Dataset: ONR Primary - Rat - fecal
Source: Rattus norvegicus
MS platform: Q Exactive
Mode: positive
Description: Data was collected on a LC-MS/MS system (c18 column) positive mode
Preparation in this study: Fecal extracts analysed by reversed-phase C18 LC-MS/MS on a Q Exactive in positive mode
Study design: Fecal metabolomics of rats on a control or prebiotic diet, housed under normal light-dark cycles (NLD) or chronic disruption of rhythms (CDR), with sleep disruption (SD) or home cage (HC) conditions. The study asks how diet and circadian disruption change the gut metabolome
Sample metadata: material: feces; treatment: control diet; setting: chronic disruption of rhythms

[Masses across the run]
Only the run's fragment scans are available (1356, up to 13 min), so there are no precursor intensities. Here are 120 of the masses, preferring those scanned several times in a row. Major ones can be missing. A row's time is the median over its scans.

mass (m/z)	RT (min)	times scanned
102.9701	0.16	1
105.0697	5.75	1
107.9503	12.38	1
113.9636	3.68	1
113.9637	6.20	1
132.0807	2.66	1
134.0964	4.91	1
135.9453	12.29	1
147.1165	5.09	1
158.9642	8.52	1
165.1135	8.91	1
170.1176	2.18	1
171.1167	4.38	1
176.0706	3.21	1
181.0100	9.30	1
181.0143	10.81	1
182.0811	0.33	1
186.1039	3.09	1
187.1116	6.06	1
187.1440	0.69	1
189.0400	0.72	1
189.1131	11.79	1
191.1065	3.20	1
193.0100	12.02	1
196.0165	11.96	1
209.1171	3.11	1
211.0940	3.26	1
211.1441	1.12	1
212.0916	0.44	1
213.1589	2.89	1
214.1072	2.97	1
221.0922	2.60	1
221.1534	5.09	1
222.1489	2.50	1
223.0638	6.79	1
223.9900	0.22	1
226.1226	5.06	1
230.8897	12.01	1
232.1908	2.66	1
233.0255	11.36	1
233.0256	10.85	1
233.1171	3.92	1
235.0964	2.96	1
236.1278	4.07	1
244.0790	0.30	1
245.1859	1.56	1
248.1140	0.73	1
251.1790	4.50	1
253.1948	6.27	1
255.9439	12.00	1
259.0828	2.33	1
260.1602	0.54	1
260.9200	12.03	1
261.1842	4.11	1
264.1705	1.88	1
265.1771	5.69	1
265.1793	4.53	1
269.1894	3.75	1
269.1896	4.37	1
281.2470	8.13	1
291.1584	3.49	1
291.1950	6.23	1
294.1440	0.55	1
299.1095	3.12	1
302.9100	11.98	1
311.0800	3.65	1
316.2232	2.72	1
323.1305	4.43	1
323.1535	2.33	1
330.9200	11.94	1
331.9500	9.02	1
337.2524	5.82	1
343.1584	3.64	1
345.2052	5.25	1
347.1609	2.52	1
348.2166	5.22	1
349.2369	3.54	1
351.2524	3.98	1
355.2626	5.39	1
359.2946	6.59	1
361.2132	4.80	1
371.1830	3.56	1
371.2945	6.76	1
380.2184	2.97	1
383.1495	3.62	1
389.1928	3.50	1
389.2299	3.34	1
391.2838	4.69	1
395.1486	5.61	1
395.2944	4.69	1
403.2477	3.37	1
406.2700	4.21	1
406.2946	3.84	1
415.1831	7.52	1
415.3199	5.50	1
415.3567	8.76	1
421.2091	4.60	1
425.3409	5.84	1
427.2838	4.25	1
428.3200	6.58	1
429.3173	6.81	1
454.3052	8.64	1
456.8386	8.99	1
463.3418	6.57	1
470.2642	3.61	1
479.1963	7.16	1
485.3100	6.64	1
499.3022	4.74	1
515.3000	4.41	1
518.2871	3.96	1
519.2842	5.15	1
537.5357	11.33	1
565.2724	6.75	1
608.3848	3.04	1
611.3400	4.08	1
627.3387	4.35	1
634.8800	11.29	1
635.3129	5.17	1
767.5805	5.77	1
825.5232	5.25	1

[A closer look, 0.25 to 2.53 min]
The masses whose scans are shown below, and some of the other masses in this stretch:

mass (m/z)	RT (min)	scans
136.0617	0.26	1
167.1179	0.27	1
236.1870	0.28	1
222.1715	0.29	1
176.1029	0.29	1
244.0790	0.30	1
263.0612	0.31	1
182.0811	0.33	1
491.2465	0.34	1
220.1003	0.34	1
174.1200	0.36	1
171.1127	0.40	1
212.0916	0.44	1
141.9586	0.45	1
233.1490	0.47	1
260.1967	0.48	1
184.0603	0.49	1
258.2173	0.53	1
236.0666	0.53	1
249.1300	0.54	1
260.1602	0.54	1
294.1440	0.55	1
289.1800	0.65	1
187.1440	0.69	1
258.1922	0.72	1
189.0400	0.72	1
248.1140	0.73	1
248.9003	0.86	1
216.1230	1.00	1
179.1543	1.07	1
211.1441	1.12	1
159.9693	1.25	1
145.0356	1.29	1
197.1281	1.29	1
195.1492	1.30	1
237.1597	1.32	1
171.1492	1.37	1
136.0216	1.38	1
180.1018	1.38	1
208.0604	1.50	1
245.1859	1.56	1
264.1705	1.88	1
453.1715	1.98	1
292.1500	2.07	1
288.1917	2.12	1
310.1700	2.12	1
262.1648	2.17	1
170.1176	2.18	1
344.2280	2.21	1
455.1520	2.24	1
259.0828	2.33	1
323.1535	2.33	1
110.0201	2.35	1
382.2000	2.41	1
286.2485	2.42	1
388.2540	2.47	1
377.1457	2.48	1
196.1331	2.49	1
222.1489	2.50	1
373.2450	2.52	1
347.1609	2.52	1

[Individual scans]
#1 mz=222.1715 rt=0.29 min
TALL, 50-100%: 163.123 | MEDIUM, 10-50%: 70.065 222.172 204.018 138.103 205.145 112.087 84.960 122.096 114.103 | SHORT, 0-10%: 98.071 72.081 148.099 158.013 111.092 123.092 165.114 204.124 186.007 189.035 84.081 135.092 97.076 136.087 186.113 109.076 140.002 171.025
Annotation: The ion is C11H20N5+. (p = 0.98).
Assigned peaks:
  222.172 = C11H20N5+ precursor
  205.145 = C11H17N4+ (NH3 lost)
  165.114 = C8H13N4+ (C3H7N lost)
  163.123 = C10H15N2+ (CH5N3 lost)
  138.103 = C7H12N3+ (C4H8N2 lost)
  136.087 = C7H10N3+ (C4H10N2 lost)
  135.092 = C8H11N2+ (C3H9N3 lost)
  123.092 = C7H11N2+ (C4H9N3 lost)
  122.096 = C8H12N+ (C3H8N4 lost)
  114.103 = C5H12N3+ (C6H8N2 lost)
  112.087 = C5H10N3+ (C6H10N2 lost)
  111.092 = C6H11N2+ (C5H9N3 lost)
  98.071 = C4H8N3+ (C7H12N2 lost)
  97.076 = C5H9N2+ (C6H11N3 lost)
  84.081 = C5H10N+ (C6H10N4 lost)
  72.081 = C4H10N+ (C7H10N4 lost)
  70.065 = C4H8N+ (C7H12N4 lost)

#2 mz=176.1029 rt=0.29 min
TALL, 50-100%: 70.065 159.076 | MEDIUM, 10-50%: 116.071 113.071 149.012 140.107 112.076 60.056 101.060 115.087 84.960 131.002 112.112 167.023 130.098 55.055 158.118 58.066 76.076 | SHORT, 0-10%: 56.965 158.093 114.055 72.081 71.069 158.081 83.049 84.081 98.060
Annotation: Likely formula C6H13N3O3 ([M+H]+, ion C6H14N3O3+). (p = 0.92).
Structure candidates for C6H13N3O3 [M+H]+, most likely first:
  Citrulline, NC(=O)NCCCC(N)C(=O)O: 0.19
  other: 0.81
Assigned peaks:
  159.076 = C6H11N2O3+ (NH3 lost)
  158.093 = C6H12N3O2+ (H2O lost)
  130.098 = C5H12N3O+ (CH2O2 lost)
  116.071 = C5H10NO2+ (CH4N2O lost)
  115.087 = C5H11N2O+ (CH3NO2 lost)
  114.055 = C5H8NO2+ (CH6N2O lost)
  113.071 = C5H9N2O+ (CH5NO2 lost)
  101.060 = C5H9O2+ (CH5N3O lost)
  98.060 = C5H8NO+ (CH6N2O2 lost)
  84.081 = C5H10N+ (CH4N2O3 lost)
  83.049 = C5H7O+ (CH7N3O2 lost)
  76.076 = C3H10NO+ (C3H4N2O2 lost)
  72.081 = C4H10N+ (C2H4N2O3 lost)
  70.065 = C4H8N+ (C2H6N2O3 lost)
  58.066 = C3H8N+ (C3H6N2O3 lost)
  55.055 = C4H7+ (C2H7N3O3 lost)

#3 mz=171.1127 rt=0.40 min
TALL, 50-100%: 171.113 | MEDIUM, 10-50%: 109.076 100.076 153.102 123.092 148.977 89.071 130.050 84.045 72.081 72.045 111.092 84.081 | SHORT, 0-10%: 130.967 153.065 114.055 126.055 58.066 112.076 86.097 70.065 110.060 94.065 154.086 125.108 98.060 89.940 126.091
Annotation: The ion is C8H15N2O2+. (p = 0.99).
Assigned peaks:
  171.113 = C8H15N2O2+ precursor
  154.086 = C8H12NO2+ (NH3 lost)
  153.102 = C8H13N2O+ (H2O lost)
  126.091 = C7H12NO+ (CH3NO lost)
  126.055 = C6H8NO2+ (C2H7N lost)
  125.108 = C7H13N2+ (CH2O2 lost)
  123.092 = C7H11N2+ (CH4O2 lost)
  114.055 = C5H8NO2+ (C3H7N lost)
  112.076 = C6H10NO+ (C2H5NO lost)
  111.092 = C6H11N2+ (C2H4O2 lost)
  110.060 = C6H8NO+ (C2H7NO lost)
  109.076 = C6H9N2+ (C2H6O2 lost)
  100.076 = C5H10NO+ (C3H5NO lost)
  98.060 = C5H8NO+ (C3H7NO lost)
  94.065 = C6H8N+ (C2H7NO2 lost)
  89.071 = C3H9N2O+ (C5H6O lost)
  86.097 = C5H12N+ (C3H3NO2 lost)
  84.081 = C5H10N+ (C3H5NO2 lost)
  84.045 = C4H6NO+ (C4H9NO lost)
  72.081 = C4H10N+ (C4H5NO2 lost)
  72.045 = C3H6NO+ (C5H9NO lost)
  70.065 = C4H8N+ (C4H7NO2 lost)
  58.066 = C3H8N+ (C5H7NO2 lost)

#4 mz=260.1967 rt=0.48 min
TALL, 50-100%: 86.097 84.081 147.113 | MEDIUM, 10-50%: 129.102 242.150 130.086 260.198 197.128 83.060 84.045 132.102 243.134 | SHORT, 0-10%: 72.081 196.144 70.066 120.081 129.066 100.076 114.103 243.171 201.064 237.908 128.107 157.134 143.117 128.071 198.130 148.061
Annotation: Likely formula C12H25N3O3 ([M+H]+, ion C12H26N3O3+). (p = 0.99). Likely class: Carboxylic acids and derivatives.
Structure candidates for C12H25N3O3 [M+H]+, most likely first:
  leucyllysine, CC(C)CC(N)C(=O)NC(CCCCN)C(=O)O: 0.13
  isoleucyl-lysine, CCC(C)C(N)C(=O)NC(CCCCN)C(=O)O: 0.04
  other: 0.83
Assigned peaks:
  260.198 = C12H26N3O3+ precursor
  243.171 = C12H23N2O3+ (NH3 lost)
  197.128 = C10H17N2O2+
  196.144 = C10H18N3O+
  147.113 = C6H15N2O2+ (C6H11NO lost)
  132.102 = C6H14NO2+ (C6H12N2O lost)
  130.086 = C6H12NO2+ (C6H14N2O lost)
  129.102 = C6H13N2O+ (C6H13NO2 lost)
  129.066 = C5H9N2O2+ (C7H17NO lost)
  120.081 = C8H10N+
  114.103 = C5H12N3+ (C7H14O3 lost)
  100.076 = C5H10NO+ (C7H16N2O2 lost)
  86.097 = C5H12N+ (C7H14N2O3 lost)
  84.081 = C5H10N+ (C7H16N2O3 lost)
  84.045 = C4H6NO+ (C8H20N2O2 lost)
  83.060 = C4H7N2+ (C8H19NO3 lost)
  72.081 = C4H10N+ (C8H16N2O3 lost)
  70.066 = C4H8N+ (C8H18N2O3 lost)

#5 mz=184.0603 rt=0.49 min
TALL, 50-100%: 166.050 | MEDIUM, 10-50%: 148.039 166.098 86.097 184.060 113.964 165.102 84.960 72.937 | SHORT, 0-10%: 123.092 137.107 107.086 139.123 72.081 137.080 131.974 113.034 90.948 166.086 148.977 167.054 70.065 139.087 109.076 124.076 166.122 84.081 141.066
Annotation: Likely formula C8H9NO4 ([M+H]+, ion C8H10NO4+). (p = 0.89).
Assigned peaks:
  184.060 = C8H10NO4+ precursor
  166.050 = C8H8NO3+ (H2O lost)
  148.039 = C8H6NO2+ (2 H2O lost)

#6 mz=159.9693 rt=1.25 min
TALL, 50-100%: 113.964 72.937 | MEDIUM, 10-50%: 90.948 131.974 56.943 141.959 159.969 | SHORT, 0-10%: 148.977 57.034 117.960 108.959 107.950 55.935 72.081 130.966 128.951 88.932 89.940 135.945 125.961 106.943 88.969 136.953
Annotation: Reads as inorganic or metal-containing ion. (p = 0.80)

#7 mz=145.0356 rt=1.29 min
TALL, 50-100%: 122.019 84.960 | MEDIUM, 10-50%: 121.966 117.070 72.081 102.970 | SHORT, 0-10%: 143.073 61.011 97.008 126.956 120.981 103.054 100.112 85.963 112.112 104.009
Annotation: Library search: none. Formula: undetermined.

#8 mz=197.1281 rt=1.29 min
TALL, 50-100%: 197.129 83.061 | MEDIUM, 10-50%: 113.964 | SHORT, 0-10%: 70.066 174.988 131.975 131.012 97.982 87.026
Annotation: Best ion formula, uncertain: C10H17N2O2+. (p = 0.68).
Structure candidates for C10H17N2O2 [M]+, most likely first:
  6-(3-methylimidazol-3-ium-1-yl)hexanoic acid, C[n+]1ccn(CCCCCC(=O)O)c1: 0.12
  other: 0.88
Assigned peaks:
  197.129 = C10H17N2O2+ precursor
  83.061 = C4H7N2+ (C6H10O2 lost)
  70.066 = C4H8N+ (C6H9NO2 lost)

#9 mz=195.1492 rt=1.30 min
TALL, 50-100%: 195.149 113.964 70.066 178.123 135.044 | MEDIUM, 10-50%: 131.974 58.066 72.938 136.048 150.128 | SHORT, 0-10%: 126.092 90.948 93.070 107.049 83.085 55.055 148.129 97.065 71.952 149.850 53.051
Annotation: Likely formula C11H15NO ([M+NH4]+, ion C11H19N2O+).

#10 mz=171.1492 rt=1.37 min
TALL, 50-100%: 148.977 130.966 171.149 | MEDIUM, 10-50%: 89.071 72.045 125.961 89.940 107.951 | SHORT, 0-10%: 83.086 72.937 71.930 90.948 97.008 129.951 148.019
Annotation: Best ion formula, uncertain: C9H19N2O+. Much of the strong signal is not assigned to this ion.

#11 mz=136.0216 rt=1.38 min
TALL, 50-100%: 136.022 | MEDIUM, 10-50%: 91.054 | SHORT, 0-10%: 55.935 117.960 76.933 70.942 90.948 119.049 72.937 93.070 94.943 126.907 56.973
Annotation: Reads as inorganic or metal-containing ion. (p = 0.80)

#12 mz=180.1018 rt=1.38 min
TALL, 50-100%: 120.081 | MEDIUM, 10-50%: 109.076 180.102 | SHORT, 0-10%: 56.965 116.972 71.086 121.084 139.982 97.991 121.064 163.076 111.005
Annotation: [M+H]+ of C10H13NO2; best candidate, uncertain: Methyl l-phenylalaninate, COC(=O)C(N)Cc1ccccc1. (p = 0.60).
Structure candidates for C10H13NO2 [M+H]+, most likely first:
  Methyl l-phenylalaninate, COC(=O)C(N)Cc1ccccc1: 0.60
  other: 0.40
Assigned peaks:
  180.102 = C10H14NO2+ precursor
  120.081 = C8H10N+ (C2H4O2 lost)

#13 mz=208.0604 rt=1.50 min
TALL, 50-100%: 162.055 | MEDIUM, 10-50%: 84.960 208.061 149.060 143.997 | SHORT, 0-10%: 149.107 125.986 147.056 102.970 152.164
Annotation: Likely formula C10H9NO4 ([M+H]+, ion C10H10NO4+). (p = 0.89).
Assigned peaks:
  208.061 = C10H10NO4+ precursor
  162.055 = C9H8NO2+ (CH2O2 lost)
  149.060 = C9H9O2+ (CHNO2 lost)

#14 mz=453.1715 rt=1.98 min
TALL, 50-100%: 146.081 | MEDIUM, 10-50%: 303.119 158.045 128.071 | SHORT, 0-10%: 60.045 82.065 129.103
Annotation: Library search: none. Formula: undetermined. Low-mass fragments fit 146.081 C6H12NO3+, 129.103 C6H13N2O+, 128.071 C6H10NO2+, 82.065 C5H8N+, 60.045 C2H6NO+.

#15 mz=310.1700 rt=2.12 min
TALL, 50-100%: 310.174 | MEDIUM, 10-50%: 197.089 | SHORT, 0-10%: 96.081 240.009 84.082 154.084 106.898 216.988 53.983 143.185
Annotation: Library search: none. Formula: undetermined. Low-mass fragments fit 96.081 C6H10N+, 84.082 C5H10N+. Often a marker: 84.082 (lysine or pipecolate immonium); isomers are possible.

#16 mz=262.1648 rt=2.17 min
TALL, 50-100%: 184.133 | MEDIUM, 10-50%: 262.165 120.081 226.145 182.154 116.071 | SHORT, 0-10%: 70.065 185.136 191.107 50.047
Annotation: Likely formula C12H23NO5 ([M+H]+, ion C12H24NO5+). (p = 0.97).
Assigned peaks:
  262.165 = C12H24NO5+ precursor
  226.145 = C12H20NO3+ (2 H2O lost)
  191.107 = C12H15O2+
  184.133 = C10H18NO2+ (C2H6O3 lost)
  182.154 = C11H20NO+ (CH4O4 lost)
  120.081 = C8H10N+
  116.071 = C5H10NO2+ (C7H14O3 lost)
  70.065 = C4H8N+ (C8H16O5 lost)

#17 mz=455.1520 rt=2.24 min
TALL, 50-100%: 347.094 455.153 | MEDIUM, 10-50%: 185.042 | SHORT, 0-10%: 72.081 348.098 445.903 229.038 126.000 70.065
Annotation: Likely formula C19H28O11 ([M+Na]+, ion C19H28NaO11+). (p = 0.97).
Structure candidates for C19H28O11 [M+Na]+, most likely first:
  Cc1ccc(OC2OC(CO)C(O)C(O)C2OC2OC(CO)C(O)C(O)C2O)cc1 (in silico): 0.11
  OCC1OC(OC2C(CO)OC(OCc3ccccc3)C(O)C2O)C(O)C(O)C1O: 0.05
  other: 0.84
Assigned peaks:
  455.153 = C19H28NaO11+ precursor
  347.094 = C12H20NaO10+ (C7H8O lost)
  185.042 = C6H10NaO5+

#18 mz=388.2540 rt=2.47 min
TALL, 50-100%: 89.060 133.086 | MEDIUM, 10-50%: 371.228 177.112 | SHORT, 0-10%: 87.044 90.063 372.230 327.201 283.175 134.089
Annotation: C16H34O9, seen as [M+NH4]+; assigned to Octaethylene glycol, OCCOCCOCCOCCOCCOCCOCCOCCO. (p = 0.90).
Structure candidates for C16H34O9 [M+NH4]+, most likely first:
  Octaethylene glycol, OCCOCCOCCOCCOCCOCCOCCOCCO: 0.90
  other: 0.10
Assigned peaks:
  371.228 = C16H35O9+ (NH3 lost)
  177.112 = C8H17O4+ (piece *CCOCCOCCOCCO)
  133.086 = C6H13O3+ (piece *CCOCCOCCO)
  89.060 = C4H9O2+ (piece *CCOCCO)

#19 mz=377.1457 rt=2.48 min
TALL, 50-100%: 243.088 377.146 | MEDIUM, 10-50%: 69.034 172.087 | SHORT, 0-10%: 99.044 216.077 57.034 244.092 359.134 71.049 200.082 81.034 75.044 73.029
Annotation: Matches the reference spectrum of Riboflavin. Formula C17H20N4O6, ion [M+H]+, structure Cc1cc2nc3c(=O)[nH]c(=O)nc-3n(CC(O)C(O)C(O)CO)c2cc1C.
Assigned peaks:
  377.146 = C17H21N4O6+ precursor
  359.134 = C17H19N4O5+ (H2O lost)
  243.088 = C12H11N4O2+ (piece *n1c2nc(=O)[nH]c(=O)c-2nc2cc(C)c(C)cc21)
  216.077 = C11H10N3O2+ (C6H11NO4 lost)
  200.082 = C11H10N3O+ (C6H11NO5 lost)
  172.087 = C10H10N3+
  99.044 = C5H7O2+
  81.034 = C5H5O+
  75.044 = C3H7O2+
  73.029 = C3H5O2+
  71.049 = C4H7O+
  69.034 = C4H5O+
  57.034 = C3H5O+

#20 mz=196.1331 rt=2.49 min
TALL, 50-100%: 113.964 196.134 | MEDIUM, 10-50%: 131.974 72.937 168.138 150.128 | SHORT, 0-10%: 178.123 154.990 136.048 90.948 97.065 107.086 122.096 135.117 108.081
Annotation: Best ion formula, uncertain: C11H18NO2+. Much of the strong signal is not assigned to this ion.

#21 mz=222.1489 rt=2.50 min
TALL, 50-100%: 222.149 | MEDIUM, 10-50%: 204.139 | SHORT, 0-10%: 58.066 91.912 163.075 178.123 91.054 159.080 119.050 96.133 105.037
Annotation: The ion is C13H20NO2+. (p = 0.95).
Assigned peaks:
  222.149 = C13H20NO2+ precursor
  204.139 = C13H18NO+ (H2O lost)
  178.123 = C11H16NO+ (C2H4O lost)
  163.075 = C10H11O2+ (C3H9N lost)
  159.080 = C11H11O+
  119.050 = C8H7O+ (C5H13NO lost)
  91.054 = C7H7+ (C6H13NO2 lost)
  58.066 = C3H8N+ (C10H12O2 lost)

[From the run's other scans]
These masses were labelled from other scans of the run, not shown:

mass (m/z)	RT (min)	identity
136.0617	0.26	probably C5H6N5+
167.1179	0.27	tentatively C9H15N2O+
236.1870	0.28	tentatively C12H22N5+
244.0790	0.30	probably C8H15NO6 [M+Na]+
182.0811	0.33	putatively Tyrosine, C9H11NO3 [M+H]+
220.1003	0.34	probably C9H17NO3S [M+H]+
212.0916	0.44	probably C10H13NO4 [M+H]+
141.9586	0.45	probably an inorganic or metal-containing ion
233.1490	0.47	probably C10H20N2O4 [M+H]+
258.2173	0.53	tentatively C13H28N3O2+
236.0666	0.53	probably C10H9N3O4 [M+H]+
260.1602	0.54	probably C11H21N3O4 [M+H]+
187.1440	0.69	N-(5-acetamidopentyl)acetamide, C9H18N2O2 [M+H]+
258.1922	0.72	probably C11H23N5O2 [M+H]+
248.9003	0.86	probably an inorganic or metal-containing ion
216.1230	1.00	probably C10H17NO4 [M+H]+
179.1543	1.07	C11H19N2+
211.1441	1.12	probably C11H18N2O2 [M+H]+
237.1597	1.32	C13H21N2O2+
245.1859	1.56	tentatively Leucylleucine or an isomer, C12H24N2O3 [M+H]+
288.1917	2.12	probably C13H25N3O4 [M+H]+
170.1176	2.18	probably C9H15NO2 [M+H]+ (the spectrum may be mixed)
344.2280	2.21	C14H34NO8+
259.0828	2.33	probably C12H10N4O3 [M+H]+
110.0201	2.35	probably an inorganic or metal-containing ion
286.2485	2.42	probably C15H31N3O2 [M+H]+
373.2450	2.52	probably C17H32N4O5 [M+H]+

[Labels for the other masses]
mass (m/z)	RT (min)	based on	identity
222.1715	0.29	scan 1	C11H20N5+
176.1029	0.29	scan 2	probably C6H13N3O3 [M+H]+
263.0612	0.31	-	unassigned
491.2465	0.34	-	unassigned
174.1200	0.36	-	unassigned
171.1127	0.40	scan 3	C8H15N2O2+
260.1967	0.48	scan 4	probably C12H25N3O3 [M+H]+
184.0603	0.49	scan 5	probably C8H9NO4 [M+H]+
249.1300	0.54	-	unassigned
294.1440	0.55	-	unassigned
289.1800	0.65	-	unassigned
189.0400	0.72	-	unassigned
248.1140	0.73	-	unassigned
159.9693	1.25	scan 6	probably an inorganic or metal-containing ion
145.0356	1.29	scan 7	unassigned
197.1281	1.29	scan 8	tentatively C10H17N2O2+
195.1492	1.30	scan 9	probably C11H15NO [M+NH4]+
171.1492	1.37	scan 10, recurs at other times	tentatively C9H19N2O+ (the spectrum may be mixed) (perhaps background, or a peak's tail)
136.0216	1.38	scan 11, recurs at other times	probably an inorganic or metal-containing ion (perhaps background, or a peak's tail)
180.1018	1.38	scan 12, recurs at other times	tentatively Methyl l-phenylalaninate, C10H13NO2 [M+H]+ (perhaps background, or a peak's tail)
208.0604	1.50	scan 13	probably C10H9NO4 [M+H]+
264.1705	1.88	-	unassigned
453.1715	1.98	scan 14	unassigned
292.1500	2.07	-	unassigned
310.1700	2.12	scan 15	unassigned
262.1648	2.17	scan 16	probably C12H23NO5 [M+H]+
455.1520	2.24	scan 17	probably C19H28O11 [M+Na]+
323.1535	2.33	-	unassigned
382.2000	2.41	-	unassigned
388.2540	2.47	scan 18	Octaethylene glycol, C16H34O9 [M+NH4]+, usually a lab contaminant
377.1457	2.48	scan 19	putatively Riboflavin, C17H20N4O6 [M+H]+
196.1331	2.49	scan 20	tentatively C11H18NO2+ (the spectrum may be mixed)
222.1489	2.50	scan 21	C13H20NO2+
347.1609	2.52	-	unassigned